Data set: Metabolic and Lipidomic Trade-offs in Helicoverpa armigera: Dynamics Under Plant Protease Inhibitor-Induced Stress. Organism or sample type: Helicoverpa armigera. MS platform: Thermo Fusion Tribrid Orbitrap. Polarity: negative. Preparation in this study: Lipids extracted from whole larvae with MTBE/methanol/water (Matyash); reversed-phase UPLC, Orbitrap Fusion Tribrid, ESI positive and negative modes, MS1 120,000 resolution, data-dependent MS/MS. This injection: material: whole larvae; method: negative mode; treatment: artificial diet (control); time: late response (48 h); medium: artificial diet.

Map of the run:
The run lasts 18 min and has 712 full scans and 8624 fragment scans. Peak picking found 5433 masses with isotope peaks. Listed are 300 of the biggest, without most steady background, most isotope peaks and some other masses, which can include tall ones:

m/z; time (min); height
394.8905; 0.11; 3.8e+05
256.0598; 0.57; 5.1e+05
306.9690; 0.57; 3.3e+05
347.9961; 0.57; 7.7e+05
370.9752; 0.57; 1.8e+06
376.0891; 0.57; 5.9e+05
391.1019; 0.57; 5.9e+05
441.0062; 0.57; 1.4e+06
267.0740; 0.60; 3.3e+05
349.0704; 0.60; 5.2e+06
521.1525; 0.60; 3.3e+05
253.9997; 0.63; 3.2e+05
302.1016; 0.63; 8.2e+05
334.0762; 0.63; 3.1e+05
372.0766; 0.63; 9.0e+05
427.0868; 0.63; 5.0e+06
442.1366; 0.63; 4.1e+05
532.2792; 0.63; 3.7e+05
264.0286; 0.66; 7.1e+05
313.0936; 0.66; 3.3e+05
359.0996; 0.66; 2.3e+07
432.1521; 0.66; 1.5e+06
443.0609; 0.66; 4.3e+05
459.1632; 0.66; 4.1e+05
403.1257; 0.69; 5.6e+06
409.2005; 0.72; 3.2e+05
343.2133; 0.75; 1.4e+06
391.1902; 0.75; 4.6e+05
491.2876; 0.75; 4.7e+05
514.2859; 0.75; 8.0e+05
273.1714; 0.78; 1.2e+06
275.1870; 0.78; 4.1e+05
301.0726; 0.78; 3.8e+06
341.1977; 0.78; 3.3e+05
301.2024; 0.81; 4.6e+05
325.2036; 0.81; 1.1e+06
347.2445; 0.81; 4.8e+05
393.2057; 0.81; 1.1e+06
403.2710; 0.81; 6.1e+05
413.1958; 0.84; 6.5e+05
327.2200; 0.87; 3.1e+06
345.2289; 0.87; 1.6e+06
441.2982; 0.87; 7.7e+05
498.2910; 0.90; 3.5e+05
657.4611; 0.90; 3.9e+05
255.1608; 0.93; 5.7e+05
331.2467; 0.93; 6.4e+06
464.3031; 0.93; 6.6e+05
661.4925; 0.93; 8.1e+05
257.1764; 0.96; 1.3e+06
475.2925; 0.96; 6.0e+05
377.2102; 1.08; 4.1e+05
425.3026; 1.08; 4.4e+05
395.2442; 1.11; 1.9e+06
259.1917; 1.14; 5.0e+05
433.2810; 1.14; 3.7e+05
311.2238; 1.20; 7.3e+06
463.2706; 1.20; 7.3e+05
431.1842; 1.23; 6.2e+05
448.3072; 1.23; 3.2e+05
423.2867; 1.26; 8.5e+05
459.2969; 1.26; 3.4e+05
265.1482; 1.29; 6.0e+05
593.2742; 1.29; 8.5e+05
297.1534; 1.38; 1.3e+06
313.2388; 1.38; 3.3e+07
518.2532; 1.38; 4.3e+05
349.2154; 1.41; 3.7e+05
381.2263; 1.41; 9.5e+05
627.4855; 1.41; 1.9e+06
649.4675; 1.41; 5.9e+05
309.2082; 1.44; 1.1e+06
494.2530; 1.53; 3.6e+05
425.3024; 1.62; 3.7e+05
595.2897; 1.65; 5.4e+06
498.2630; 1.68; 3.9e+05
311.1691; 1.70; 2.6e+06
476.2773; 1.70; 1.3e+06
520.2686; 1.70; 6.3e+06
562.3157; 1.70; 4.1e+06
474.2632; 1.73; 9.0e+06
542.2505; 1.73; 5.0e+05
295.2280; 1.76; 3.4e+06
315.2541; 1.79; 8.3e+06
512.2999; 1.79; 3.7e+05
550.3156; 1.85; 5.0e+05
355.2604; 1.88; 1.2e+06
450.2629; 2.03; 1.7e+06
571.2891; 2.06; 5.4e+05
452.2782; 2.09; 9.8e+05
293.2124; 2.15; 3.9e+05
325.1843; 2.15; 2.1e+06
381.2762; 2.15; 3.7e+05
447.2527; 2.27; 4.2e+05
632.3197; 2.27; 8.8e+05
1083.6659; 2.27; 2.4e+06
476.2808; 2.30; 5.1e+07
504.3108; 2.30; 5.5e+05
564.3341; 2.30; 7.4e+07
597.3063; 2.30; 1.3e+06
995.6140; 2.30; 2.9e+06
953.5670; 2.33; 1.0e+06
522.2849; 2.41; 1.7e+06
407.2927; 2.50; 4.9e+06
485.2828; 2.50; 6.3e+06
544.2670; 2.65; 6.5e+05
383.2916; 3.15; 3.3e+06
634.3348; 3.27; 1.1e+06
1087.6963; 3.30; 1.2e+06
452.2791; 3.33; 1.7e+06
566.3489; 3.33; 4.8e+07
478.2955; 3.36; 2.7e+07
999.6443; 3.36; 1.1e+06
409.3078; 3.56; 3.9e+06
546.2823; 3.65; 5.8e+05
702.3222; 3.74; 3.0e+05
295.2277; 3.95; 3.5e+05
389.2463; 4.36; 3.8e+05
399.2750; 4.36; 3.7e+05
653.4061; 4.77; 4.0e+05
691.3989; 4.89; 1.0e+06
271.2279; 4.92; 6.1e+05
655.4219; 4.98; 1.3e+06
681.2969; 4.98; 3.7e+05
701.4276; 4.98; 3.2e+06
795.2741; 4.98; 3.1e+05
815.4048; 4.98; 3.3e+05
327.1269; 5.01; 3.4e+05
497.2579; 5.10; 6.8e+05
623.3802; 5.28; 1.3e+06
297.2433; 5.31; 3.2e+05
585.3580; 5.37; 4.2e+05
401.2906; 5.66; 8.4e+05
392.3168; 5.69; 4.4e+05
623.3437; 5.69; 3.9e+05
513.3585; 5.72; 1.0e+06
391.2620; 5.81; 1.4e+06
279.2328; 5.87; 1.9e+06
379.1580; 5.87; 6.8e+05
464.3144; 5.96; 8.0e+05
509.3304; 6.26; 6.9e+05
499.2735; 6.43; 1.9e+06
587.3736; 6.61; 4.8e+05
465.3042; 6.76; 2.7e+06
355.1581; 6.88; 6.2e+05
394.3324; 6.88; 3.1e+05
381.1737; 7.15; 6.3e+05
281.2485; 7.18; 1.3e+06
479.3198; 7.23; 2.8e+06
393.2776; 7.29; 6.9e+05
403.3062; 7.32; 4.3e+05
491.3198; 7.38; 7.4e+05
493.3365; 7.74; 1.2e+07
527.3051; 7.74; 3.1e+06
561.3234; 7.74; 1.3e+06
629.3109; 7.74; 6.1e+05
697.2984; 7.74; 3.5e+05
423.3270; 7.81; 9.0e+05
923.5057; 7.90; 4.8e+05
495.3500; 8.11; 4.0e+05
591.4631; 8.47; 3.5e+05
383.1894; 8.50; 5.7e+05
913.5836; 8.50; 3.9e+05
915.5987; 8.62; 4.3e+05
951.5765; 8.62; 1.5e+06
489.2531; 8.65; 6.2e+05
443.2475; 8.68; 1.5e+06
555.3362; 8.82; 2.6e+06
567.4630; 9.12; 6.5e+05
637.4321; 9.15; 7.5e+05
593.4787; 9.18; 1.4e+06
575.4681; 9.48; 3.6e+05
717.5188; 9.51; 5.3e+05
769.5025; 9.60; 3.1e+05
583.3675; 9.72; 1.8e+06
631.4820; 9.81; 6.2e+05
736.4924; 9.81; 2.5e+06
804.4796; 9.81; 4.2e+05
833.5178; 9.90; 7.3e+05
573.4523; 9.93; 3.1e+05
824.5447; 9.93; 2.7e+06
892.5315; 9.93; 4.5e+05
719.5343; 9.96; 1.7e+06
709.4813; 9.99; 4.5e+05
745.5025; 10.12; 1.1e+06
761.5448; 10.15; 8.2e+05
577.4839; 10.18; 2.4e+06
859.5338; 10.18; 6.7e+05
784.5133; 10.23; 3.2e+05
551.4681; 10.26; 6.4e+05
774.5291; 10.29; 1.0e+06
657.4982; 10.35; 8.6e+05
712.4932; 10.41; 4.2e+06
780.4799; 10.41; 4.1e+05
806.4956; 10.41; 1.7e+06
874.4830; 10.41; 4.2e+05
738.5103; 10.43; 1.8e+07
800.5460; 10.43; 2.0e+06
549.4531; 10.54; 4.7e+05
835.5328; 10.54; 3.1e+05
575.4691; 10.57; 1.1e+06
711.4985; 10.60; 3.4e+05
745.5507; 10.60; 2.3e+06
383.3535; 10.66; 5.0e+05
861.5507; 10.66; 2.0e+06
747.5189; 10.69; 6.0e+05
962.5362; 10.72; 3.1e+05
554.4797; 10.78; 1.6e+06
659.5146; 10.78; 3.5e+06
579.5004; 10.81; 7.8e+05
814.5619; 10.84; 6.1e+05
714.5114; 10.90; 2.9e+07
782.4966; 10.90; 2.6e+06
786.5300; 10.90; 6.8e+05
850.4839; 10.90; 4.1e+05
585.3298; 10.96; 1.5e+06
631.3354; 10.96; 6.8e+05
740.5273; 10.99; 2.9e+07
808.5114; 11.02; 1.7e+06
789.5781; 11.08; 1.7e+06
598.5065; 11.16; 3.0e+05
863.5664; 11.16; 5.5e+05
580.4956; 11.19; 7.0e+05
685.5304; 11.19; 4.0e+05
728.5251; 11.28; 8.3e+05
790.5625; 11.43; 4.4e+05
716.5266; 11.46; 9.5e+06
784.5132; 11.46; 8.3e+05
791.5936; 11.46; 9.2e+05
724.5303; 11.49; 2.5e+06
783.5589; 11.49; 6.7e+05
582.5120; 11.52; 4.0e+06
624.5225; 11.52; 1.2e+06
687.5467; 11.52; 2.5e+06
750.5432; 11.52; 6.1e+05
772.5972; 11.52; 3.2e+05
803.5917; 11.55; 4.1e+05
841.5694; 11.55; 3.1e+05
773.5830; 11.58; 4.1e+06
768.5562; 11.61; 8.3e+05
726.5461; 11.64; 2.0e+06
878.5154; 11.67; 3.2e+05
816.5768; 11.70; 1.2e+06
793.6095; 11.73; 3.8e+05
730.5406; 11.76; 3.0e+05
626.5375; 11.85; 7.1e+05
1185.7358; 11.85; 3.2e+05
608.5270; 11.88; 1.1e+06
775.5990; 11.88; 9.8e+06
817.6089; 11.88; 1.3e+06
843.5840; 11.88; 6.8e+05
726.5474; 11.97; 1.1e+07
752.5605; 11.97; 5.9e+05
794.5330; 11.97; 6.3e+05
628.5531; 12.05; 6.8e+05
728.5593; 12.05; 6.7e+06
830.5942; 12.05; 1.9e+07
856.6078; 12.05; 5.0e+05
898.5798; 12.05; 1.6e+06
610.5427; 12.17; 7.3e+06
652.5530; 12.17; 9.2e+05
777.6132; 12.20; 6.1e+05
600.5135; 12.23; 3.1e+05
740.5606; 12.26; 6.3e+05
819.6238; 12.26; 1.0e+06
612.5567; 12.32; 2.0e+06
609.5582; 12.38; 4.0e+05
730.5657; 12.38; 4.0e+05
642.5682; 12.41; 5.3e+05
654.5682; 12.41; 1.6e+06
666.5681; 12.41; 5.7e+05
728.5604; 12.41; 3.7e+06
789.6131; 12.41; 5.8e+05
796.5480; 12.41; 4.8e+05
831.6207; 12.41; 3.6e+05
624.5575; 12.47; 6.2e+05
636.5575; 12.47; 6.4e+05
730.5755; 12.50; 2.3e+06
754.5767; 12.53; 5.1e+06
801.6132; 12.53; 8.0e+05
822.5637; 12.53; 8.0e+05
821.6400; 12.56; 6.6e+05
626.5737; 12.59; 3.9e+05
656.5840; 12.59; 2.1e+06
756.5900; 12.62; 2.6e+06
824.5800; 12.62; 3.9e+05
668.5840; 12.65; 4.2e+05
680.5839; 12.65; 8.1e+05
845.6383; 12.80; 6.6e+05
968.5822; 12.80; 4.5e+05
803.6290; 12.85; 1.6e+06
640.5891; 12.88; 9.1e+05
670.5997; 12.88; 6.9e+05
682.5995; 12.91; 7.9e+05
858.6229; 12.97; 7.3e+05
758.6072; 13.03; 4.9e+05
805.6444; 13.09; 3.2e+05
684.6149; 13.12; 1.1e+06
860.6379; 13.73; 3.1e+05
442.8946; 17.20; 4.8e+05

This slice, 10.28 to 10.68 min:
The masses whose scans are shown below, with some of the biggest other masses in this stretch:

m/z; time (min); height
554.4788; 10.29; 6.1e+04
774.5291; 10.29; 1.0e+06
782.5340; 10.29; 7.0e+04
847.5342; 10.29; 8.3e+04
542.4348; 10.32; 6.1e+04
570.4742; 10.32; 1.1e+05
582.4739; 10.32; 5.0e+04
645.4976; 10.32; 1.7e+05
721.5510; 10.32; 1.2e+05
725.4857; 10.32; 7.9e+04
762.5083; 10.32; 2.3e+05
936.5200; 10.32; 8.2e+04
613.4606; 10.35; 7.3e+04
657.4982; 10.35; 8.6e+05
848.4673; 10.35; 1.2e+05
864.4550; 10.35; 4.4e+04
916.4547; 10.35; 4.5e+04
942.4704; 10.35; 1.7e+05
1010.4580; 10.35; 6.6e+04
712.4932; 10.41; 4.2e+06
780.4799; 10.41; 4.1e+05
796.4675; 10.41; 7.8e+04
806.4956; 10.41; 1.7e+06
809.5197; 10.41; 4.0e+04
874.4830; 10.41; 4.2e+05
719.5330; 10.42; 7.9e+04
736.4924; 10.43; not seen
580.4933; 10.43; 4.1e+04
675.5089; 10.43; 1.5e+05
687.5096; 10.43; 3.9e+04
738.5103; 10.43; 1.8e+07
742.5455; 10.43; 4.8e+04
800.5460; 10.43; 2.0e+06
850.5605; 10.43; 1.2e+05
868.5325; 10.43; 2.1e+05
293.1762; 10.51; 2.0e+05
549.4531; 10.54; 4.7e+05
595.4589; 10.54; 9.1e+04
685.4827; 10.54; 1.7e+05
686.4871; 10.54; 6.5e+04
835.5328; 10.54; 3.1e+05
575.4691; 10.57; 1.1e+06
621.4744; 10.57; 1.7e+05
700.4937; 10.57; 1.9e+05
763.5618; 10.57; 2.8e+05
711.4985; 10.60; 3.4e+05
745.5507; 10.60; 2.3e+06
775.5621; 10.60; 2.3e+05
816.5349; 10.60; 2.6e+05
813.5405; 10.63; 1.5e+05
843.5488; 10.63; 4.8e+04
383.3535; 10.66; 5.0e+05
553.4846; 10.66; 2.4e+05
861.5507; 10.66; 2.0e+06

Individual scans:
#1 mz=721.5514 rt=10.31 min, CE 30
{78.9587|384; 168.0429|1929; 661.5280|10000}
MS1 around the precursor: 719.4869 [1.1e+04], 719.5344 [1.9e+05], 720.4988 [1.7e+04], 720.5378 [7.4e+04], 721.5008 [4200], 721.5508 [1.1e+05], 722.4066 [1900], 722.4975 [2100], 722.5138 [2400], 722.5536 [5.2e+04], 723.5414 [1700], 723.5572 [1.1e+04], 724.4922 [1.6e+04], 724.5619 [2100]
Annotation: Fragments are those of a sphingomyelin. Mass fits SM 32:0;O2, C37H77N2O6P, as [M+HCOO]-. Sum composition; the individual chains are not resolved.
Peaks: 661.5280: C36H74N2O6P- (loss of C2H4O2); 168.0429: C4H11NO4P-

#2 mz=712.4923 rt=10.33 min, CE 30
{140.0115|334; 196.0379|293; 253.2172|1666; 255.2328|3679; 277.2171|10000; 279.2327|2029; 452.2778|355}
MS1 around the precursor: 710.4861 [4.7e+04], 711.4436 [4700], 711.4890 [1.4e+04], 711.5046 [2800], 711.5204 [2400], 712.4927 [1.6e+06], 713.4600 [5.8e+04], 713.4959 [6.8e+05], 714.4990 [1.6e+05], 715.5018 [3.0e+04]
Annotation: [M-H]- of PE 34:3, C39H72NO8P (rule-based lipid annotation). Only the total of carbons and double bonds is known.
Peaks: 279.2327: C18H31O2-; 277.2171: C18H29O2-; 255.2328: C16H31O2-; 253.2172: C16H29O2-

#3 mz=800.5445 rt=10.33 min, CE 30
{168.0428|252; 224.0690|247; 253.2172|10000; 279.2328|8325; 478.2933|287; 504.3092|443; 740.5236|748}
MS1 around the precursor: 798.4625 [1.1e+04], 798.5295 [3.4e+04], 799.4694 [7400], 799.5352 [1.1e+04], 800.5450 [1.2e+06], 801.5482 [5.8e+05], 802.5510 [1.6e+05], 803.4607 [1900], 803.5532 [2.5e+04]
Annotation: Level 3: PC 16:1_18:2 | C42H78NO8P | [M+HCOO]-.
Peaks: 740.5236: C41H75NO8P- (loss of C2H4O2); 504.3092: C25H47NO7P-; 279.2328: C18H31O2-; 253.2172: C16H29O2-

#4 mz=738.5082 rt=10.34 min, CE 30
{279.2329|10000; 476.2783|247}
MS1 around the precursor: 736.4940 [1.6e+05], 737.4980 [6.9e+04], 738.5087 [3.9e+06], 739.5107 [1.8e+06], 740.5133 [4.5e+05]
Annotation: Likely formula C41H74NO8P ([M-H]-, ion C41H73NO8P-). Confidence 0.98. Class: Glycerophospholipids.
Peaks: 279.2329: C18H31O2-

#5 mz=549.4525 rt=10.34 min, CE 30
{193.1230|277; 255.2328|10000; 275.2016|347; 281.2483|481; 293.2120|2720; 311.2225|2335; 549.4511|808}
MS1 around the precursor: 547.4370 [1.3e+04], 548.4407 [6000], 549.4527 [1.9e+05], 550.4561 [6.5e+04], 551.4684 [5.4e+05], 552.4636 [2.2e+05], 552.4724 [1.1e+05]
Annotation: Composition C34H61O5-; not identified further. Confidence 1.00. Class: Fatty Acyls.
Peaks: 549.4511: precursor; 311.2225: C18H31O4-; 293.2120: C18H29O3-; 281.2483: C18H33O2-; 255.2328: C16H31O2-

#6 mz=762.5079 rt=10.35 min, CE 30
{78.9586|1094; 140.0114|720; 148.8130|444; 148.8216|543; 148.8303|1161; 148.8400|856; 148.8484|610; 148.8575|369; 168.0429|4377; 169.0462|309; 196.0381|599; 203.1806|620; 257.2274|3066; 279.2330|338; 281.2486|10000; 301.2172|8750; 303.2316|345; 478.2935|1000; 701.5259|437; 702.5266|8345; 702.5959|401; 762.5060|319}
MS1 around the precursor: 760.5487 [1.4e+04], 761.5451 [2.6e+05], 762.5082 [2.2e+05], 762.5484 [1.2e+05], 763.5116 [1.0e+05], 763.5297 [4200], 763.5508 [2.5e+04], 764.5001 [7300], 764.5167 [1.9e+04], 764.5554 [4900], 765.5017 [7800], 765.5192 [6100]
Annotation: PE 18:1_20:5, C43H74NO8P, [M-H]-; phosphatidylethanolamine by its class-specific fragments.
Peaks: 762.5060: precursor; 478.2935: C23H45NO7P-; 301.2172: C20H29O2-; 281.2486: C18H33O2-; 257.2274: C19H29-; 203.1806: C15H23-; 196.0381: C5H11NO5P-; 168.0429: C4H11NO4P-; 140.0114: C2H7NO4P-; 78.9586: O3P-

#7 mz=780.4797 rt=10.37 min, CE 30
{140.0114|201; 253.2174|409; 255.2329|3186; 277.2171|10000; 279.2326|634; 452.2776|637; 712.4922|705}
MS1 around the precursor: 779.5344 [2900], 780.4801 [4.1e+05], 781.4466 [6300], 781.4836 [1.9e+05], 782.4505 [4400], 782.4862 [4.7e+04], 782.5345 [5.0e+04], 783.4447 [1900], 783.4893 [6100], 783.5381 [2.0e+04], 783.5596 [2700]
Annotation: Appears at about the same time as scan 2, and the two masses fit one molecule, C39H72NO8P, as [M-H]- there and [M-H+HCOONa]- here. Lipid PE 34:3 (C39H72NO8P, [M-H+HCOONa]-); chains and positions are not fixed. This ion alone may not settle the call. Confidence 0.93.
Peaks: 279.2326: C18H31O2-; 277.2171: C18H29O2-; 255.2329: C16H31O2-; 253.2174: C16H29O2-

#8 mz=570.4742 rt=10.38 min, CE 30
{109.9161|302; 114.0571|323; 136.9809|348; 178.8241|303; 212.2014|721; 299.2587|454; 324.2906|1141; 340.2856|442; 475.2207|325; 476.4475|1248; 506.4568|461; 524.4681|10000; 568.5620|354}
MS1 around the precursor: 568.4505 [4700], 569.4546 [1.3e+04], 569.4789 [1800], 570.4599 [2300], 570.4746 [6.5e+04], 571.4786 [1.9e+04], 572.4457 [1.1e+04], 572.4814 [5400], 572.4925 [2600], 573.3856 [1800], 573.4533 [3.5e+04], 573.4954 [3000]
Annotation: Composition C33H64NO6-; not identified further. Confidence 0.98. Class: Sphingolipids.
Peaks: 524.4681: C32H62NO4- (loss of CH2O2); 506.4568: C32H60NO3- (loss of CH2O2 + H2O); 476.4475: C31H58NO2- (loss of C2H6O4); 340.2856: C20H38NO3-; 324.2906: C20H38NO2-; 299.2587: C18H35O3-; 212.2014: C13H26NO-

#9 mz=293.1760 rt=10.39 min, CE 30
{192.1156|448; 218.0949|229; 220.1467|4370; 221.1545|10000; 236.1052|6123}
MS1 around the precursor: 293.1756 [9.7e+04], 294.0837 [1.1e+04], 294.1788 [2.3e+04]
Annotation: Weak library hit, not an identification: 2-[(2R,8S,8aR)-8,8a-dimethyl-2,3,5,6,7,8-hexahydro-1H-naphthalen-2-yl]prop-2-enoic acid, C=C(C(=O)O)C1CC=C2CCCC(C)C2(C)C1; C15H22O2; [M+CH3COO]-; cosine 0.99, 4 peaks. Ranked ion formulas (unconfirmed): C17H25O4-, score 0.87.

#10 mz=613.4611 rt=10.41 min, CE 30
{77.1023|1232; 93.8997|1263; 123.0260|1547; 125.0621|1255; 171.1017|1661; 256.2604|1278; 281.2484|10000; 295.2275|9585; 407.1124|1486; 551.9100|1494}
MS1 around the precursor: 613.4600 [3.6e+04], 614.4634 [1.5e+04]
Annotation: Likely formula C36H66O5 ([M+Cl]-, ion C36H66ClO5-). Confidence 0.92. Class: Fatty Acyls. This ion alone may not settle the call.
Peaks: 295.2275: C18H31O3-; 281.2484: C18H33O2-; 171.1017: C9H15O3-

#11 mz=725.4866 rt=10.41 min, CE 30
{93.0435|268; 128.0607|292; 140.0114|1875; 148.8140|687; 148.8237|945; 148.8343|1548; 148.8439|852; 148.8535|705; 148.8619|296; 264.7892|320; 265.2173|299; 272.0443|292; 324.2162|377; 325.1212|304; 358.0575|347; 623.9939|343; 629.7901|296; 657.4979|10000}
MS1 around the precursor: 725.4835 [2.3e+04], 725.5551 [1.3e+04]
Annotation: Ion formula probably C37H71N2NaO8P-. This ion alone may not settle the call. Confidence 0.55.

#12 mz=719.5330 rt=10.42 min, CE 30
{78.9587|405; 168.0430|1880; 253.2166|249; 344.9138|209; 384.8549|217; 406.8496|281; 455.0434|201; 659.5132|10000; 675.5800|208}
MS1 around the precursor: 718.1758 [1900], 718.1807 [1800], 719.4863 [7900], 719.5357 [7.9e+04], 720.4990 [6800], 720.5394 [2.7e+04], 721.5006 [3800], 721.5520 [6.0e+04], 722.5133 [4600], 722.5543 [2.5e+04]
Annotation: sphingomyelin; SM 32:1;O2; C37H75N2O6P; [M+HCOO]-.
Peaks: 659.5132: C36H72N2O6P- (loss of C2H4O2); 168.0430: C4H11NO4P-; 78.9587: O3P-

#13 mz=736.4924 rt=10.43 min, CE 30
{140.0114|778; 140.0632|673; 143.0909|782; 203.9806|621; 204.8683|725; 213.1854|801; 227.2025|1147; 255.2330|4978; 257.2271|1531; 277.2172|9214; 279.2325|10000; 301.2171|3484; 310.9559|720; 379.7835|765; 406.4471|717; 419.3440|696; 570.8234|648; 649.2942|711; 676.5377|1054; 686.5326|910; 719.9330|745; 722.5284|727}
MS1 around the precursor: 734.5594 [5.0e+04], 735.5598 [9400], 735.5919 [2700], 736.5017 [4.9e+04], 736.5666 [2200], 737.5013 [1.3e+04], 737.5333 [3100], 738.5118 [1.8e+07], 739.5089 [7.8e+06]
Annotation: phosphatidylethanolamine; PE 36:5; C41H72NO8P; [M-H]-.
Peaks: 301.2171: C20H29O2-; 279.2325: C18H31O2-; 277.2172: C18H29O2-; 257.2271: C19H29-; 255.2330: C16H31O2-; 227.2025: C14H27O2-; 213.1854: C13H25O2-; 140.0114: C2H7NO4P-

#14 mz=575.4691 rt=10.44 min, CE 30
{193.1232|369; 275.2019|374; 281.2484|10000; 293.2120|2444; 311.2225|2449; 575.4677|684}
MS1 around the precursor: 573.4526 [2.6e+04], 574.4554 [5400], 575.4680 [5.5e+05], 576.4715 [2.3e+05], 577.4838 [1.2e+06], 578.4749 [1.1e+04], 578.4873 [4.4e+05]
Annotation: Ion formula probably C36H63O5-. Confidence 0.84. Class: Fatty Acyls.
Peaks: 575.4677: precursor; 311.2225: C18H31O4-; 293.2120: C18H29O3-; 281.2484: C18H33O2-

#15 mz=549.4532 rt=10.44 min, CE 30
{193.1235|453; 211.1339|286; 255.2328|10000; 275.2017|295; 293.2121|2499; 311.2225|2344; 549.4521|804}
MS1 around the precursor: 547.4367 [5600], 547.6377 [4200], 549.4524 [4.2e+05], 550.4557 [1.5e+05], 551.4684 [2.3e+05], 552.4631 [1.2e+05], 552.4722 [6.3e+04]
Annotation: Composition C34H61O5-; not identified further. Confidence 1.00. Class: Fatty Acyls.
Peaks: 549.4521: precursor; 311.2225: C18H31O4-; 293.2121: C18H29O3-; 255.2328: C16H31O2-; 193.1235: C12H17O2-

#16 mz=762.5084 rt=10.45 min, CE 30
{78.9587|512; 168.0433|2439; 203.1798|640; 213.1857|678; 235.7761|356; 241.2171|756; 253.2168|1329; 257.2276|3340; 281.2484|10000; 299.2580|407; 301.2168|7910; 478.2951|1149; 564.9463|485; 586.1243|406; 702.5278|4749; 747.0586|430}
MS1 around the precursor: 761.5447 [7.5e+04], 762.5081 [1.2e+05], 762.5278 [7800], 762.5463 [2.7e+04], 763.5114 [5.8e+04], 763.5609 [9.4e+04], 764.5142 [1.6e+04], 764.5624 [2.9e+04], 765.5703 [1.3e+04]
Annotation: Likely formula C43H74NO8P ([M-H]-, ion C43H73NO8P-). Confidence 0.99. Class: Glycerophospholipids.
Peaks: 478.2951: C23H45NO7P-; 301.2168: C20H29O2-; 299.2580: C18H35O3-; 281.2484: C18H33O2-; 257.2276: C19H29-; 253.2168: C16H29O2-; 241.2171: C15H29O2-; 213.1857: C13H25O2-; 203.1798: C15H23-; 168.0433: C4H11NO4P-; 78.9587: O3P-

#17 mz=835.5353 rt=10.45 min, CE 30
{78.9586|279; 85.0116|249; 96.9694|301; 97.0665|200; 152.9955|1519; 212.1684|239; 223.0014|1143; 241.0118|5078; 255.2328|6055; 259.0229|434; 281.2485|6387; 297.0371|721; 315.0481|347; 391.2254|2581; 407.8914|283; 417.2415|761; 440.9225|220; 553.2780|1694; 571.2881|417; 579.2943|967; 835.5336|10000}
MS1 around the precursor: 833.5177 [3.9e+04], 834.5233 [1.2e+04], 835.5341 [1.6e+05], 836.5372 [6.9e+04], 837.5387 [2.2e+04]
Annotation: Fragments are those of a phosphatidylinositol. Mass fits PI 16:0_18:1, C43H81O13P, as [M-H]-. Chain lengths come from the fragments; sn-positions and double-bond positions are open.
Peaks: 835.5336: precursor; 579.2943: C27H48O11P-; 571.2881: C25H48O12P-; 553.2780: C25H46O11P-; 315.0481: C9H16O10P-; 297.0371: C9H14O9P-; 281.2485: C18H33O2-; 259.0229: C6H12O9P-; 255.2328: C16H31O2-; 241.0118: C6H10O8P-; 223.0014: C6H8O7P-; 152.9955: C3H6O5P-; 96.9694: H2O4P-; 78.9586: O3P-

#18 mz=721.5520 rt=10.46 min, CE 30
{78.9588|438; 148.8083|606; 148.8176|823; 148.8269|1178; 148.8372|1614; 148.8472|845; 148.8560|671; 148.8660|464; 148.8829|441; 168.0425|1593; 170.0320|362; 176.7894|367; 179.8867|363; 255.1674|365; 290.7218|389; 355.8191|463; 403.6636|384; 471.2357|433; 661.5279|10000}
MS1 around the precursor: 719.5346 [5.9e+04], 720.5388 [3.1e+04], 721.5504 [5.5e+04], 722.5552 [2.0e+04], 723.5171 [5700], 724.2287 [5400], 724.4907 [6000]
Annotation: [M+HCOO]- of SM 32:0;O2, C37H77N2O6P (rule-based lipid annotation).
Peaks: 661.5279: C36H74N2O6P- (loss of C2H4O2); 168.0425: C4H11NO4P-; 78.9588: O3P-

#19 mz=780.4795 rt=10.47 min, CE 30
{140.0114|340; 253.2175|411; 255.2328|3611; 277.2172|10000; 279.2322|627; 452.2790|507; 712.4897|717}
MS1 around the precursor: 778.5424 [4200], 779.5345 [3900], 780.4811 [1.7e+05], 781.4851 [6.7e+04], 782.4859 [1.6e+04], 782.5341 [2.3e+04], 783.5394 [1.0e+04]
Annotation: Comes out with scan 2, and together they fit one molecule, C39H72NO8P, as [M-H]- there and [M-H+HCOONa]- here. Lipid PE 34:3 (C39H72NO8P, [M-H+HCOONa]-); chains and positions are not fixed. This ion alone may not settle the call. Confidence 0.93.
Peaks: 277.2172: C18H29O2-; 255.2328: C16H31O2-; 253.2175: C16H29O2-

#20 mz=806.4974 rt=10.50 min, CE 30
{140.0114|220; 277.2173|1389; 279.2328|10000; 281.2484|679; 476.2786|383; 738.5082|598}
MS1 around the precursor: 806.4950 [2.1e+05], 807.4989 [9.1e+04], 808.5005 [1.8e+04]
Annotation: Comes out with scan 4, and the two masses fit one molecule, C41H74NO8P, as [M-H]- there and [M-H+HCOONa]- here. Lipid PE 36:4 (C41H74NO8P, [M-H+HCOONa]-); chains and positions are not fixed. This ion alone may not settle the call. Confidence 0.91.
Peaks: 281.2484: C18H33O2-; 279.2328: C18H31O2-; 277.2173: C18H29O2-

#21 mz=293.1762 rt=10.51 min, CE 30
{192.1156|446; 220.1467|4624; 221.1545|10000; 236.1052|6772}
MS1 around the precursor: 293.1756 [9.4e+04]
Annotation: Likely formula C17H26O4 ([M-H]-, ion C17H25O4-). Confidence 0.98.
Peaks: 236.1052: C13H16O4-•; 221.1545: C14H21O2- (loss of C3H4O2); 220.1467: C14H20O2-•
Candidates for C17H26O4 [M-H]-, with the chance of each: CC(C)(C)C1=CC(O)(CCC(=O)O)C=C(C(C)(C)C)C1=O (36%); CCOC(=O)C1=CC(O)(C(C)(C)C)C(=O)C(C(C)(C)C)=C1 (4%); (3,5-ditert-butyl-4-hydroxyphenyl) 3-hydroxypropanoate, CC(C)(C)c1cc(OC(=O)CCO)cc(C(C)(C)C)c1O (4%); other (56%)

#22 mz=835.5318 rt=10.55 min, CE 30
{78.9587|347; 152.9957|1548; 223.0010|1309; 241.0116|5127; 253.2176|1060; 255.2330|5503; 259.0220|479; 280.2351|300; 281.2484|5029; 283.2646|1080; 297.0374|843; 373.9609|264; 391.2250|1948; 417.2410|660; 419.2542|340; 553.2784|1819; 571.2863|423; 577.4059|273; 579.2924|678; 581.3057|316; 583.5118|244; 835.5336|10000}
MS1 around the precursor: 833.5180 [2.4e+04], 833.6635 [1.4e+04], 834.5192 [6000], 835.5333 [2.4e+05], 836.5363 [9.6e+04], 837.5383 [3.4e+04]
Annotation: Lipid: PI 16:0_18:1 (C43H81O13P, [M-H]-).
Peaks: 835.5336: precursor; 583.5118: C39H67O3-; 581.3057: C27H50O11P-; 579.2924: C27H48O11P-; 571.2863: C25H48O12P-; 553.2784: C25H46O11P-; 419.2542: C21H40O6P-; 391.2250: C19H36O6P-; 297.0374: C9H14O9P-; 283.2646: C18H35O2-; 281.2484: C18H33O2-; 259.0220: C6H12O9P-; 255.2330: C16H31O2-; 253.2176: C16H29O2-; 241.0116: C6H10O8P-; 223.0010: C6H8O7P-; 152.9957: C3H6O5P-; 78.9587: O3P-

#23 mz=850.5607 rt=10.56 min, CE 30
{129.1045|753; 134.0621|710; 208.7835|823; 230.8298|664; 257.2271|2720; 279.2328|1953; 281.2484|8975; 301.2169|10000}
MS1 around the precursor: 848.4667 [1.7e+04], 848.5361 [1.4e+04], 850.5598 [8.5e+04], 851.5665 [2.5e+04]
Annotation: Likely formula C46H80NO8P ([M+HCOO]-, ion C47H81NO10P-). Confidence 0.97. Class: Glycerophospholipids.
Peaks: 301.2169: C20H29O2-; 281.2484: C18H33O2-; 279.2328: C18H31O2-; 257.2271: C19H29-

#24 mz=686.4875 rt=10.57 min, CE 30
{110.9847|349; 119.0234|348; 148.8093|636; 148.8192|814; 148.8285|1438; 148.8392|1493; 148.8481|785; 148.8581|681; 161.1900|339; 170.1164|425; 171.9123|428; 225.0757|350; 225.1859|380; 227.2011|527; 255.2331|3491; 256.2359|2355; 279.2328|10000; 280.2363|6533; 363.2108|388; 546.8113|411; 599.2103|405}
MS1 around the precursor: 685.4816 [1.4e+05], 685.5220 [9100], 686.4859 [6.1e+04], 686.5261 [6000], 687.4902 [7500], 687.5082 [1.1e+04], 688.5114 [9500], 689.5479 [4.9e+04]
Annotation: [M-H]- of C38H71O8P; a weak lead is CCCCCCCC=CCCCCCCCC(=O)OCC(COP(=O)(O)OC)OC(=O)CCCCCCCC=CCCCCCCC or something close to it. Confidence 0.52. Class: Glycerophospholipids. What was isolated is the M+1 isotope of that ion.

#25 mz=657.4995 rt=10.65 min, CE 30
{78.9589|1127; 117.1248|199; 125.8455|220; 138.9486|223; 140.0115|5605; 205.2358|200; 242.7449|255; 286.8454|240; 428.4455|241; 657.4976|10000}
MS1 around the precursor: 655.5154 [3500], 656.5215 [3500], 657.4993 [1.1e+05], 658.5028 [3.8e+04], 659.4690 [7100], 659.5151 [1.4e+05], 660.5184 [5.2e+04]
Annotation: Likely the lipid PE-Cer 34:2;O2 (C36H71N2O6P, [M-H]-). Confidence 0.74.
Peaks: 657.4976: precursor; 428.4455: C27H58NO2-; 140.0115: C2H7NO4P-; 78.9589: O3P-

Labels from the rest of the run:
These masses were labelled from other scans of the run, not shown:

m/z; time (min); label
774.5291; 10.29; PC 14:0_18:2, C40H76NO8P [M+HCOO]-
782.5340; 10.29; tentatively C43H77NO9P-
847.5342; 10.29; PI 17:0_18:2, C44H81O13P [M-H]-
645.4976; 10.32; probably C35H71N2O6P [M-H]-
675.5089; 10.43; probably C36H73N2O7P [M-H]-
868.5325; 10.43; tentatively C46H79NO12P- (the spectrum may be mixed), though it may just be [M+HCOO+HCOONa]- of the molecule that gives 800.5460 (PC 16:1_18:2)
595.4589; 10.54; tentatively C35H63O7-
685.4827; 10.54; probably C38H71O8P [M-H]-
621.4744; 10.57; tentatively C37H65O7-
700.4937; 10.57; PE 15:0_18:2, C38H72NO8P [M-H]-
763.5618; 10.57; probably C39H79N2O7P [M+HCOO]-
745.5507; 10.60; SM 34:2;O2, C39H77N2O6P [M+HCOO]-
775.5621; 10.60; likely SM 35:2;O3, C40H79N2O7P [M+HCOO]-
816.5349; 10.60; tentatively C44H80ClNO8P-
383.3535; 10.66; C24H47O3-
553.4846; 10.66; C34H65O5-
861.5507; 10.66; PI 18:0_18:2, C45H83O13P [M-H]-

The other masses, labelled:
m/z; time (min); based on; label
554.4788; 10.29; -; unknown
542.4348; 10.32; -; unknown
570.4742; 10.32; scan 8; C33H64NO6-
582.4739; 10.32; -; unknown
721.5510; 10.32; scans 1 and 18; SM 32:0;O2, C37H77N2O6P [M+HCOO]-
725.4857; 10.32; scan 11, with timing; probably [M-H+HCOONa]- of the molecule that gives 657.4982 (likely PE-Cer 34:2;O2)
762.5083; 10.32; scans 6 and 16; PE 18:1_20:5, C43H74NO8P [M-H]-
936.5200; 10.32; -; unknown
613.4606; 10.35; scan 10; probably C36H66O5 [M+Cl]-
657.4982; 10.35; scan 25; likely PE-Cer 34:2;O2, C36H71N2O6P [M-H]-
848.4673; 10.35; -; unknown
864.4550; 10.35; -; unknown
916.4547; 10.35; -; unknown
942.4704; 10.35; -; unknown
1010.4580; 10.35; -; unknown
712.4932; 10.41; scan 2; PE 34:3, C39H72NO8P [M-H]-
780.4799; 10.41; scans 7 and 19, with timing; probably [M-H+HCOONa]- of the molecule that gives 712.4932 (PE 34:3)
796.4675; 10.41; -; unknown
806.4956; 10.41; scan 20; likely PE 36:4, C41H74NO8P [M-H+HCOONa]-
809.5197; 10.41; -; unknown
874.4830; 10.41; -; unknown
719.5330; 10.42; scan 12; SM 32:1;O2, C37H75N2O6P [M+HCOO]-
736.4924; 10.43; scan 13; PE 36:5, C41H72NO8P [M-H]- (not in the survey scan, so doubtful)
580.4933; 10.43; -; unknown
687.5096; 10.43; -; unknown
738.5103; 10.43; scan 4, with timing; probably [M-H]- of the molecule that gives 806.4956 (likely PE 36:4)
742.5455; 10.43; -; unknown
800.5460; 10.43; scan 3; PC 16:1_18:2, C42H78NO8P [M+HCOO]-
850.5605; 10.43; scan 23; probably C46H80NO8P [M+HCOO]-
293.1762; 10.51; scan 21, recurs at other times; probably C17H26O4 [M-H]- (perhaps background, or a peak's tail)
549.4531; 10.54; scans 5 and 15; C34H61O5-
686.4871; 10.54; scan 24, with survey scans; probably an isotope peak of 685.4827
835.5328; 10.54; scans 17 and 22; PI 16:0_18:1, C43H81O13P [M-H]-
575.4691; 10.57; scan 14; tentatively C36H63O5-
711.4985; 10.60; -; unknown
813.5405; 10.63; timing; probably [M+HCOO+HCOONa]- of the molecule that gives 745.5507 (SM 34:2;O2)
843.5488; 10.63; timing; probably [M+HCOO+HCOONa]- of the molecule that gives 775.5621 (likely SM 35:2;O3)

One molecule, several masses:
- At 10.35 min, 2 masses probably come from one molecule, likely PE-Cer 34:2;O2 (C36H71N2O6P): 657.4982 [M-H]- and 725.4857 [M-H+HCOONa]-.
- At 10.41 min, 2 masses probably come from one molecule, PE 34:3 (C39H72NO8P): 712.4932 [M-H]- and 780.4799 [M-H+HCOONa]-.
- At 10.41 min, 2 masses probably come from one molecule, likely PE 36:4 (C41H74NO8P): 806.4956 [M-H+HCOONa]- and 738.5103 [M-H]-.
- At 10.60 min, 2 masses probably come from one molecule, SM 34:2;O2 (C39H77N2O6P): 745.5507 [M+HCOO]- and 813.5405 [M+HCOO+HCOONa]-.
- At 10.60 min, 2 masses probably come from one molecule, likely SM 35:2;O3 (C40H79N2O7P): 775.5621 [M+HCOO]- and 843.5488 [M+HCOO+HCOONa]-.